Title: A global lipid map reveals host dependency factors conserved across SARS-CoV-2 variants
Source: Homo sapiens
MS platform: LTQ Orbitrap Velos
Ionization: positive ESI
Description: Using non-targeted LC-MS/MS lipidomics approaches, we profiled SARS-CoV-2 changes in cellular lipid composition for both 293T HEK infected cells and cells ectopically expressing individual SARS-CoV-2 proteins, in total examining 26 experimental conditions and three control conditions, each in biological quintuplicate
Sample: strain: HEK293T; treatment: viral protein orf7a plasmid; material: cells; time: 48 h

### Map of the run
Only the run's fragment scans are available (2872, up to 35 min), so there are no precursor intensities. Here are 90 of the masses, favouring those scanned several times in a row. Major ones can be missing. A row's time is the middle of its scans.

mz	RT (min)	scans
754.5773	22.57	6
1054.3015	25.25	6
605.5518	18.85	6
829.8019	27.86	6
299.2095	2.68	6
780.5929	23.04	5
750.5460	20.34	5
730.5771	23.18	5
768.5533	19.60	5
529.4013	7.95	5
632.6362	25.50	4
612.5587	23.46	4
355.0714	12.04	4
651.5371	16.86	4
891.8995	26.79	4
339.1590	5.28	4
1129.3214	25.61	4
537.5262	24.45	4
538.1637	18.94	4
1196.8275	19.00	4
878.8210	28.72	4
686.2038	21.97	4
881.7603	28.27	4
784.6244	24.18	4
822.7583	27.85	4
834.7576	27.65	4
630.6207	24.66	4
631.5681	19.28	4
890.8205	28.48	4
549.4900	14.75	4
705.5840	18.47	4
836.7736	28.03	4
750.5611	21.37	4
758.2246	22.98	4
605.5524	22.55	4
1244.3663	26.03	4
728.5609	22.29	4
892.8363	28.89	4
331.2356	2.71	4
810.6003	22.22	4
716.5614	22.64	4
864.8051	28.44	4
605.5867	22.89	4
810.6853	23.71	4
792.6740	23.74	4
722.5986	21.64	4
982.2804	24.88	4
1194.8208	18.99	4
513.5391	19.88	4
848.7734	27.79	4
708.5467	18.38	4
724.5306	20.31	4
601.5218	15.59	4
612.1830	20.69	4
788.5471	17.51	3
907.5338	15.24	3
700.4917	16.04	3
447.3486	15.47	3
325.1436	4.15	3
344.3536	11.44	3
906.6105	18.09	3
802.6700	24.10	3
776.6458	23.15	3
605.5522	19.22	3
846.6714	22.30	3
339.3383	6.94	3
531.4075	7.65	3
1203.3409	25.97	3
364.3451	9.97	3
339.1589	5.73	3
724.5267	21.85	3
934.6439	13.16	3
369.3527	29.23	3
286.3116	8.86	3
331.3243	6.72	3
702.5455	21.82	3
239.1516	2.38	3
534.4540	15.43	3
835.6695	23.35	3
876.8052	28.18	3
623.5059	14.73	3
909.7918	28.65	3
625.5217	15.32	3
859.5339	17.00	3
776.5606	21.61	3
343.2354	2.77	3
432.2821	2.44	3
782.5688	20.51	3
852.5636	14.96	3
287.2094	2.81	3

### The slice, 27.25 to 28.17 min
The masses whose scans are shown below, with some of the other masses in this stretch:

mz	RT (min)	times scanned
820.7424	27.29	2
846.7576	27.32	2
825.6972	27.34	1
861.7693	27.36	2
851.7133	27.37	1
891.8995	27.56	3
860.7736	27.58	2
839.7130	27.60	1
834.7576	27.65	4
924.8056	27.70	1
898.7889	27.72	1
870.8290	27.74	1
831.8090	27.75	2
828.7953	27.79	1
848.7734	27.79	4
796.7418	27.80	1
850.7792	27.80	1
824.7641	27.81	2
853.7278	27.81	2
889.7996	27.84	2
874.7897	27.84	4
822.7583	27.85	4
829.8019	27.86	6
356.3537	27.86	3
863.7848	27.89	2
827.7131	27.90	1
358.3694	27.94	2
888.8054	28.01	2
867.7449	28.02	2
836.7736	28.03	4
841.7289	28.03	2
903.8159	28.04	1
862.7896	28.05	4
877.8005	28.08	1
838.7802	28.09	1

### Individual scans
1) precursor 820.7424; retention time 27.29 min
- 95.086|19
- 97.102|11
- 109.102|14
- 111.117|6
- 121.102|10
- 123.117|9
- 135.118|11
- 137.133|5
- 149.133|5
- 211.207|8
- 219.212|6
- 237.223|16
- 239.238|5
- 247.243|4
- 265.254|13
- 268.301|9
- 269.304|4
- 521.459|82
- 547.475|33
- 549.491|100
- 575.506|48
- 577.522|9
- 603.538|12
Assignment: Lipid: TG 48:2 (C51H94O6, [M+NH4]+). Only the total of carbons and double bonds is known.
Fragment ions: m/z 603.538 C39H71O4+ | m/z 577.522 C37H69O4+ | m/z 575.506 C37H67O4+ | m/z 549.491 C35H65O4+ | m/z 547.475 C35H63O4+ | m/z 521.459 C33H61O4+ | m/z 268.301 C18H38N+ | m/z 265.254 C18H33O+ | m/z 247.243 C18H31+ | m/z 239.238 C16H31O+ | m/z 237.223 C16H29O+ | m/z 219.212 C16H27+ | m/z 211.207 C14H27O+ | m/z 149.133 C11H17+ | m/z 137.133 C10H17+ | m/z 135.118 C10H15+ | m/z 123.117 C9H15+ | m/z 121.102 C9H13+ | m/z 111.117 C8H15+ | m/z 109.102 C8H13+ | m/z 97.102 C7H13+ | m/z 95.086 C7H11+

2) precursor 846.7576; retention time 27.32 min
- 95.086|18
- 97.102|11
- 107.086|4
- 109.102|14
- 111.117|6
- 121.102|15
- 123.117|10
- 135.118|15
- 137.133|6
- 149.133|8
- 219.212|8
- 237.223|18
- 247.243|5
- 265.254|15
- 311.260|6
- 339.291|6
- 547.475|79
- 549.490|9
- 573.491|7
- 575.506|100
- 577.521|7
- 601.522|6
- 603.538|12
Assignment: Lipid: TG 50:3 (C53H96O6, [M+NH4]+). Sum composition; the individual chains are not resolved.
Fragment ions: m/z 603.538 C39H71O4+ | m/z 601.522 C39H69O4+ | m/z 577.521 C37H69O4+ | m/z 575.506 C37H67O4+ | m/z 573.491 C37H65O4+ | m/z 549.490 C35H65O4+ | m/z 547.475 C35H63O4+ | m/z 339.291 C21H39O3+ | m/z 311.260 C19H35O3+ | m/z 265.254 C18H33O+ | m/z 247.243 C18H31+ | m/z 237.223 C16H29O+ | m/z 219.212 C16H27+ | m/z 149.133 C11H17+ | m/z 137.133 C10H17+ | m/z 135.118 C10H15+ | m/z 123.117 C9H15+ | m/z 121.102 C9H13+ | m/z 111.117 C8H15+ | m/z 109.102 C8H13+ | m/z 107.086 C8H11+ | m/z 97.102 C7H13+ | m/z 95.086 C7H11+

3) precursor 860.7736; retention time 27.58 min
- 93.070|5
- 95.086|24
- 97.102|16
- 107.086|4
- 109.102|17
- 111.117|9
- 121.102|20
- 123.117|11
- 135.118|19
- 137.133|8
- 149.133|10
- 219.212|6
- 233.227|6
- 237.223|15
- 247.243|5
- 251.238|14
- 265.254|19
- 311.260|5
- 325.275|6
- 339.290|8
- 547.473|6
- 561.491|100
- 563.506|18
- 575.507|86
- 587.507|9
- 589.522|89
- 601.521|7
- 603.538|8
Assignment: Level 3: TG 51:3 | C54H98O6 | [M+NH4]+. Only the total of carbons and double bonds is known.
Fragment ions: m/z 603.538 C39H71O4+ | m/z 601.521 C39H69O4+ | m/z 589.522 C38H69O4+ | m/z 587.507 C38H67O4+ | m/z 575.507 C37H67O4+ | m/z 563.506 C36H67O4+ | m/z 561.491 C36H65O4+ | m/z 547.473 C35H63O4+ | m/z 339.290 C21H39O3+ | m/z 325.275 C20H37O3+ | m/z 311.260 C19H35O3+ | m/z 265.254 C18H33O+ | m/z 251.238 C17H31O+ | m/z 247.243 C18H31+ | m/z 237.223 C16H29O+ | m/z 233.227 C17H29+ | m/z 219.212 C16H27+ | m/z 149.133 C11H17+ | m/z 137.133 C10H17+ | m/z 135.118 C10H15+ | m/z 123.117 C9H15+ | m/z 121.102 C9H13+ | m/z 111.117 C8H15+ | m/z 109.102 C8H13+ | m/z 107.086 C8H11+ | m/z 97.102 C7H13+ | m/z 95.086 C7H11+ | m/z 93.070 C7H9+

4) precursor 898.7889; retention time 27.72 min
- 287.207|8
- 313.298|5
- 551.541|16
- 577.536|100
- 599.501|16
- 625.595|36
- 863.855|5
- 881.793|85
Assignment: Likely formula C57H100O6 ([M+NH4]+, ion C57H104NO6+). Likely class: Glycerolipids.
Fragment ions: m/z 625.595 C43H77O2+ | m/z 577.536 C41H69O+ | m/z 551.541 C36H71O3+

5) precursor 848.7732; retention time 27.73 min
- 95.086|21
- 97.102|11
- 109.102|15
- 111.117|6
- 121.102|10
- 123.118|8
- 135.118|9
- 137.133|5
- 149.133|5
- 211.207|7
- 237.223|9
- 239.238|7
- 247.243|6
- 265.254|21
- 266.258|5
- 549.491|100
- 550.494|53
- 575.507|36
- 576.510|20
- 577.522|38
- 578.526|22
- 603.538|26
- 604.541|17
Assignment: [M+NH4]+ of TG 50:2, C53H98O6 (rule-based lipid annotation). Sum composition; the individual chains are not resolved.
Fragment ions: m/z 603.538 C39H71O4+ | m/z 577.522 C37H69O4+ | m/z 575.507 C37H67O4+ | m/z 549.491 C35H65O4+ | m/z 265.254 C18H33O+ | m/z 247.243 C18H31+ | m/z 239.238 C16H31O+ | m/z 237.223 C16H29O+ | m/z 211.207 C14H27O+ | m/z 149.133 C11H17+ | m/z 137.133 C10H17+ | m/z 135.118 C10H15+ | m/z 123.118 C9H15+ | m/z 121.102 C9H13+ | m/z 111.117 C8H15+ | m/z 109.102 C8H13+ | m/z 97.102 C7H13+ | m/z 95.086 C7H11+

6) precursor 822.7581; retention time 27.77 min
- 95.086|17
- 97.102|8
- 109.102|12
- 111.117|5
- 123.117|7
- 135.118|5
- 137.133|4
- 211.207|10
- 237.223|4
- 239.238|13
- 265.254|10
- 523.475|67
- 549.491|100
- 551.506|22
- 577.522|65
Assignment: Level 3: TG 48:1 | C51H96O6 | [M+NH4]+. Only the total of carbons and double bonds is known.
Fragment ions: m/z 577.522 C37H69O4+ | m/z 551.506 C35H67O4+ | m/z 549.491 C35H65O4+ | m/z 523.475 C33H63O4+ | m/z 265.254 C18H33O+ | m/z 239.238 C16H31O+ | m/z 237.223 C16H29O+ | m/z 211.207 C14H27O+ | m/z 137.133 C10H17+ | m/z 135.118 C10H15+ | m/z 123.117 C9H15+ | m/z 111.117 C8H15+ | m/z 109.102 C8H13+ | m/z 97.102 C7H13+ | m/z 95.086 C7H11+

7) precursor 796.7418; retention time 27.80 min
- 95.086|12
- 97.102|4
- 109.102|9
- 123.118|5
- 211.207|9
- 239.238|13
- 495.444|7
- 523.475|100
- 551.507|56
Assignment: [M+NH4]+ of TG 46:0, C49H94O6 (rule-based lipid annotation).
Fragment ions: m/z 551.507 C35H67O4+ | m/z 523.475 C33H63O4+ | m/z 495.444 C31H59O4+ | m/z 239.238 C16H31O+ | m/z 211.207 C14H27O+ | m/z 123.118 C9H15+ | m/z 109.102 C8H13+ | m/z 97.102 C7H13+ | m/z 95.086 C7H11+

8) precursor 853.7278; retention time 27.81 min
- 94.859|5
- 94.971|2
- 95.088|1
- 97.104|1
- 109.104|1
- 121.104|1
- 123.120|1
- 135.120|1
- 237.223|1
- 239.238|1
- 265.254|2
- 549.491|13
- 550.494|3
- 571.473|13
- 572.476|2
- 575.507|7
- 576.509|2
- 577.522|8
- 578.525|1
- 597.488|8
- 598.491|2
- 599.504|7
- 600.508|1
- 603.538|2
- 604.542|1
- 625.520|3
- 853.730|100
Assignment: Elutes with scan 5, and together they fit one molecule, C53H98O6, as [M+NH4]+ there and [M+Na]+ here. The ion is then C53H98NaO6+.
Fragment ions: m/z 853.730 C53H98NaO6+ precursor | m/z 625.520 C39H70NaO4+ | m/z 603.538 C39H71O4+ | m/z 597.488 C37H66NaO4+ | m/z 577.522 C37H69O4+ | m/z 575.507 C37H67O4+ | m/z 549.491 C35H65O4+ | m/z 265.254 C18H33O+ | m/z 239.238 C16H31O+ | m/z 237.223 C16H29O+

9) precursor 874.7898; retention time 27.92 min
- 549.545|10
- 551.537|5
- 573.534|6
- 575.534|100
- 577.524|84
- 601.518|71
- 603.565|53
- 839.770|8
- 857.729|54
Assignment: Composition C55H104NO6+; not identified further.

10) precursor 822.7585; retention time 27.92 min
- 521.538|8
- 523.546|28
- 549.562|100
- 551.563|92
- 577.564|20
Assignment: Best ion formula, uncertain: C51H100NO6+.
Fragment ions: m/z 549.562 C37H73O2+ | m/z 523.546 C35H71O2+

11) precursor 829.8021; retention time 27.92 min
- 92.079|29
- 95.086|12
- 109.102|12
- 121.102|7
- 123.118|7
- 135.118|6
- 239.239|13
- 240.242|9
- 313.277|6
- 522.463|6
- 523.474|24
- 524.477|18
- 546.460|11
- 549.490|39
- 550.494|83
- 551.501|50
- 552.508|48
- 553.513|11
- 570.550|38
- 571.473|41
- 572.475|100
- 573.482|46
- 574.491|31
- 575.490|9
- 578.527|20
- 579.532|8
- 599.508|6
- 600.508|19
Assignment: Small ions: 135.118 C10H15+, 123.118 C9H15+, 121.102 C9H13+, 109.102 C8H13+, 95.086 C7H11+.

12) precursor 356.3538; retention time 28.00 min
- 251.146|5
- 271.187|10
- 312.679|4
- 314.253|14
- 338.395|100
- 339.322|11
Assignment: Best ion formula, uncertain: C22H46NO2+. Much of the strong signal is not assigned to this ion.

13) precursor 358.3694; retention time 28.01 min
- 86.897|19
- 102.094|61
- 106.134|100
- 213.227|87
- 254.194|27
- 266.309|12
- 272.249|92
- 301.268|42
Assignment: Best ion formula, uncertain: C22H48NO2+.

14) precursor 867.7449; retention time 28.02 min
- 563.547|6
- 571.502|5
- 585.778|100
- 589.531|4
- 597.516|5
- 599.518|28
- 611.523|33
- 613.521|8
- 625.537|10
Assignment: Composition C54H100NaO6+; not identified further. A better scan would help confirm this.

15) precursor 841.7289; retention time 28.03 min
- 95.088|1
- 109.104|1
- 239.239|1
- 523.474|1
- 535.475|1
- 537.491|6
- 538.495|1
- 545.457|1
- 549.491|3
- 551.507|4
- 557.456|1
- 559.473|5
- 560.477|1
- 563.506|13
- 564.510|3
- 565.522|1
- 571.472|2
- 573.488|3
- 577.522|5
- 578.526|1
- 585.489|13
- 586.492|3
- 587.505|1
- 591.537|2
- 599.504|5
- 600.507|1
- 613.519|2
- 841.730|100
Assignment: Likely formula C52H98O6 ([M+Na]+, ion C52H98NaO6+). Likely class: Glycerolipids.
Fragment ions: m/z 841.730 C52H98NaO6+ precursor | m/z 613.519 C38H70NaO4+ | m/z 599.504 C37H68NaO4+ | m/z 591.537 C38H71O4+ | m/z 585.489 C36H66NaO4+ | m/z 577.522 C37H69O4+ | m/z 571.472 C35H64NaO4+ | m/z 565.522 C36H69O4+ | m/z 563.506 C36H67O4+ | m/z 557.456 C34H62NaO4+ | m/z 551.507 C35H67O4+ | m/z 549.491 C35H65O4+ | m/z 545.457 C33H62NaO4+ | m/z 537.491 C34H65O4+ | m/z 535.475 C34H63O4+ | m/z 239.239 C16H31O+

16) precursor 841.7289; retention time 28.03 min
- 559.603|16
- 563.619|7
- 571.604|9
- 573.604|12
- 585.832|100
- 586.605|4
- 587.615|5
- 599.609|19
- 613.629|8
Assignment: Composition C52H98NaO6+; not identified further. A better scan would help confirm this. Much of the strong signal is not assigned to this ion.

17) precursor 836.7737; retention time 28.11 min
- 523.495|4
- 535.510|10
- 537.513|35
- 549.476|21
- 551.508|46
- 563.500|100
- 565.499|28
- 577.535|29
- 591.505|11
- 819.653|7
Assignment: Comes out with scan 15, and the two masses fit one molecule, C52H98O6, as [M+Na]+ there and [M+NH4]+ here. That would make the ion C52H102NO6+.

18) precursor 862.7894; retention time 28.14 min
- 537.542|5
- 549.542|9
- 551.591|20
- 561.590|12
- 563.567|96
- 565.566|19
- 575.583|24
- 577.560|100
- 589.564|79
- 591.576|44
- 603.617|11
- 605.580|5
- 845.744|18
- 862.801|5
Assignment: Best ion formula, uncertain: C54H104NO6+.

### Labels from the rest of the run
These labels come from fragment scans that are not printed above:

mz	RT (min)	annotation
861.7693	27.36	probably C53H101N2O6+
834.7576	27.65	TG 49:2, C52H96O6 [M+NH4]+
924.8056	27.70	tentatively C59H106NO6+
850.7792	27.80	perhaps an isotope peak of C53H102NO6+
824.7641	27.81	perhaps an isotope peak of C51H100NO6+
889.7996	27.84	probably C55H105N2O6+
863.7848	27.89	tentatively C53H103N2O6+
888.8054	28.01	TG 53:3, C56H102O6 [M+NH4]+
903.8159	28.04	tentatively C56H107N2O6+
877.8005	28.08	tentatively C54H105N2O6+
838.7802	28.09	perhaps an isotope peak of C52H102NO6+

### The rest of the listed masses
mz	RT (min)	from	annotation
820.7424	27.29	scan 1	TG 48:2, C51H94O6 [M+NH4]+
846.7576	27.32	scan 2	TG 50:3, C53H96O6 [M+NH4]+
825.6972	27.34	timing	probably [M+Na]+ of the molecule that gives 820.7424 (TG 48:2)
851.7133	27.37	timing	probably [M+Na]+ of the molecule that gives 846.7576 (TG 50:3)
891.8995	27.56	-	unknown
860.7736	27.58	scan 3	TG 51:3, C54H98O6 [M+NH4]+
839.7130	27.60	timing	probably [M+Na]+ of the molecule that gives 834.7576 (TG 49:2)
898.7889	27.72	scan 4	probably C57H100O6 [M+NH4]+
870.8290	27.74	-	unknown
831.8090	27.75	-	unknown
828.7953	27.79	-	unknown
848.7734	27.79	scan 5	TG 50:2, C53H98O6 [M+NH4]+
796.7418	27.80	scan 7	TG 46:0, C49H94O6 [M+NH4]+
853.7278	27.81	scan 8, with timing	probably [M+Na]+ of the molecule that gives 848.7734 (TG 50:2)
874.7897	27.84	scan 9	probably C55H104NO6+
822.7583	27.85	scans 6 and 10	TG 48:1, C51H96O6 [M+NH4]+
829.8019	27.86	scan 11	unknown
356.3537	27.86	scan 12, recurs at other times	tentatively C22H46NO2+ (the spectrum may be mixed) (perhaps background, or a peak's tail)
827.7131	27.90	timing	probably [M+Na]+ of the molecule that gives 822.7583 (TG 48:1)
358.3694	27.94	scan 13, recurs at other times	tentatively C22H48NO2+ (perhaps background, or a peak's tail)
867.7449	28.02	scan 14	probably C54H100NaO6+
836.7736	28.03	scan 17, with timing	probably [M+NH4]+ of the molecule that gives 841.7289 (C52H98O6)
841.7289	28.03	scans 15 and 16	probably C52H98O6 [M+Na]+
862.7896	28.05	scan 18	tentatively C54H104NO6+

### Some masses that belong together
- At 27.29 min, 2 masses probably come from one molecule, TG 48:2 (C51H94O6): 820.7424 [M+NH4]+ and 825.6972 [M+Na]+.
- At 27.32 min, 2 masses probably come from one molecule, TG 50:3 (C53H96O6): 846.7576 [M+NH4]+ and 851.7133 [M+Na]+.
- At 27.65 min, 2 masses probably come from one molecule, TG 49:2 (C52H96O6): 834.7576 [M+NH4]+ and 839.7130 [M+Na]+.
- At 27.79 min, 2 masses probably come from one molecule, TG 50:2 (C53H98O6): 848.7734 [M+NH4]+ and 853.7278 [M+Na]+.
- At 27.85 min, 2 masses probably come from one molecule, TG 48:1 (C51H96O6): 822.7583 [M+NH4]+ and 827.7131 [M+Na]+.
- At 28.03 min, 2 masses probably come from one molecule, C52H98O6: 841.7289 [M+Na]+ and 836.7736 [M+NH4]+.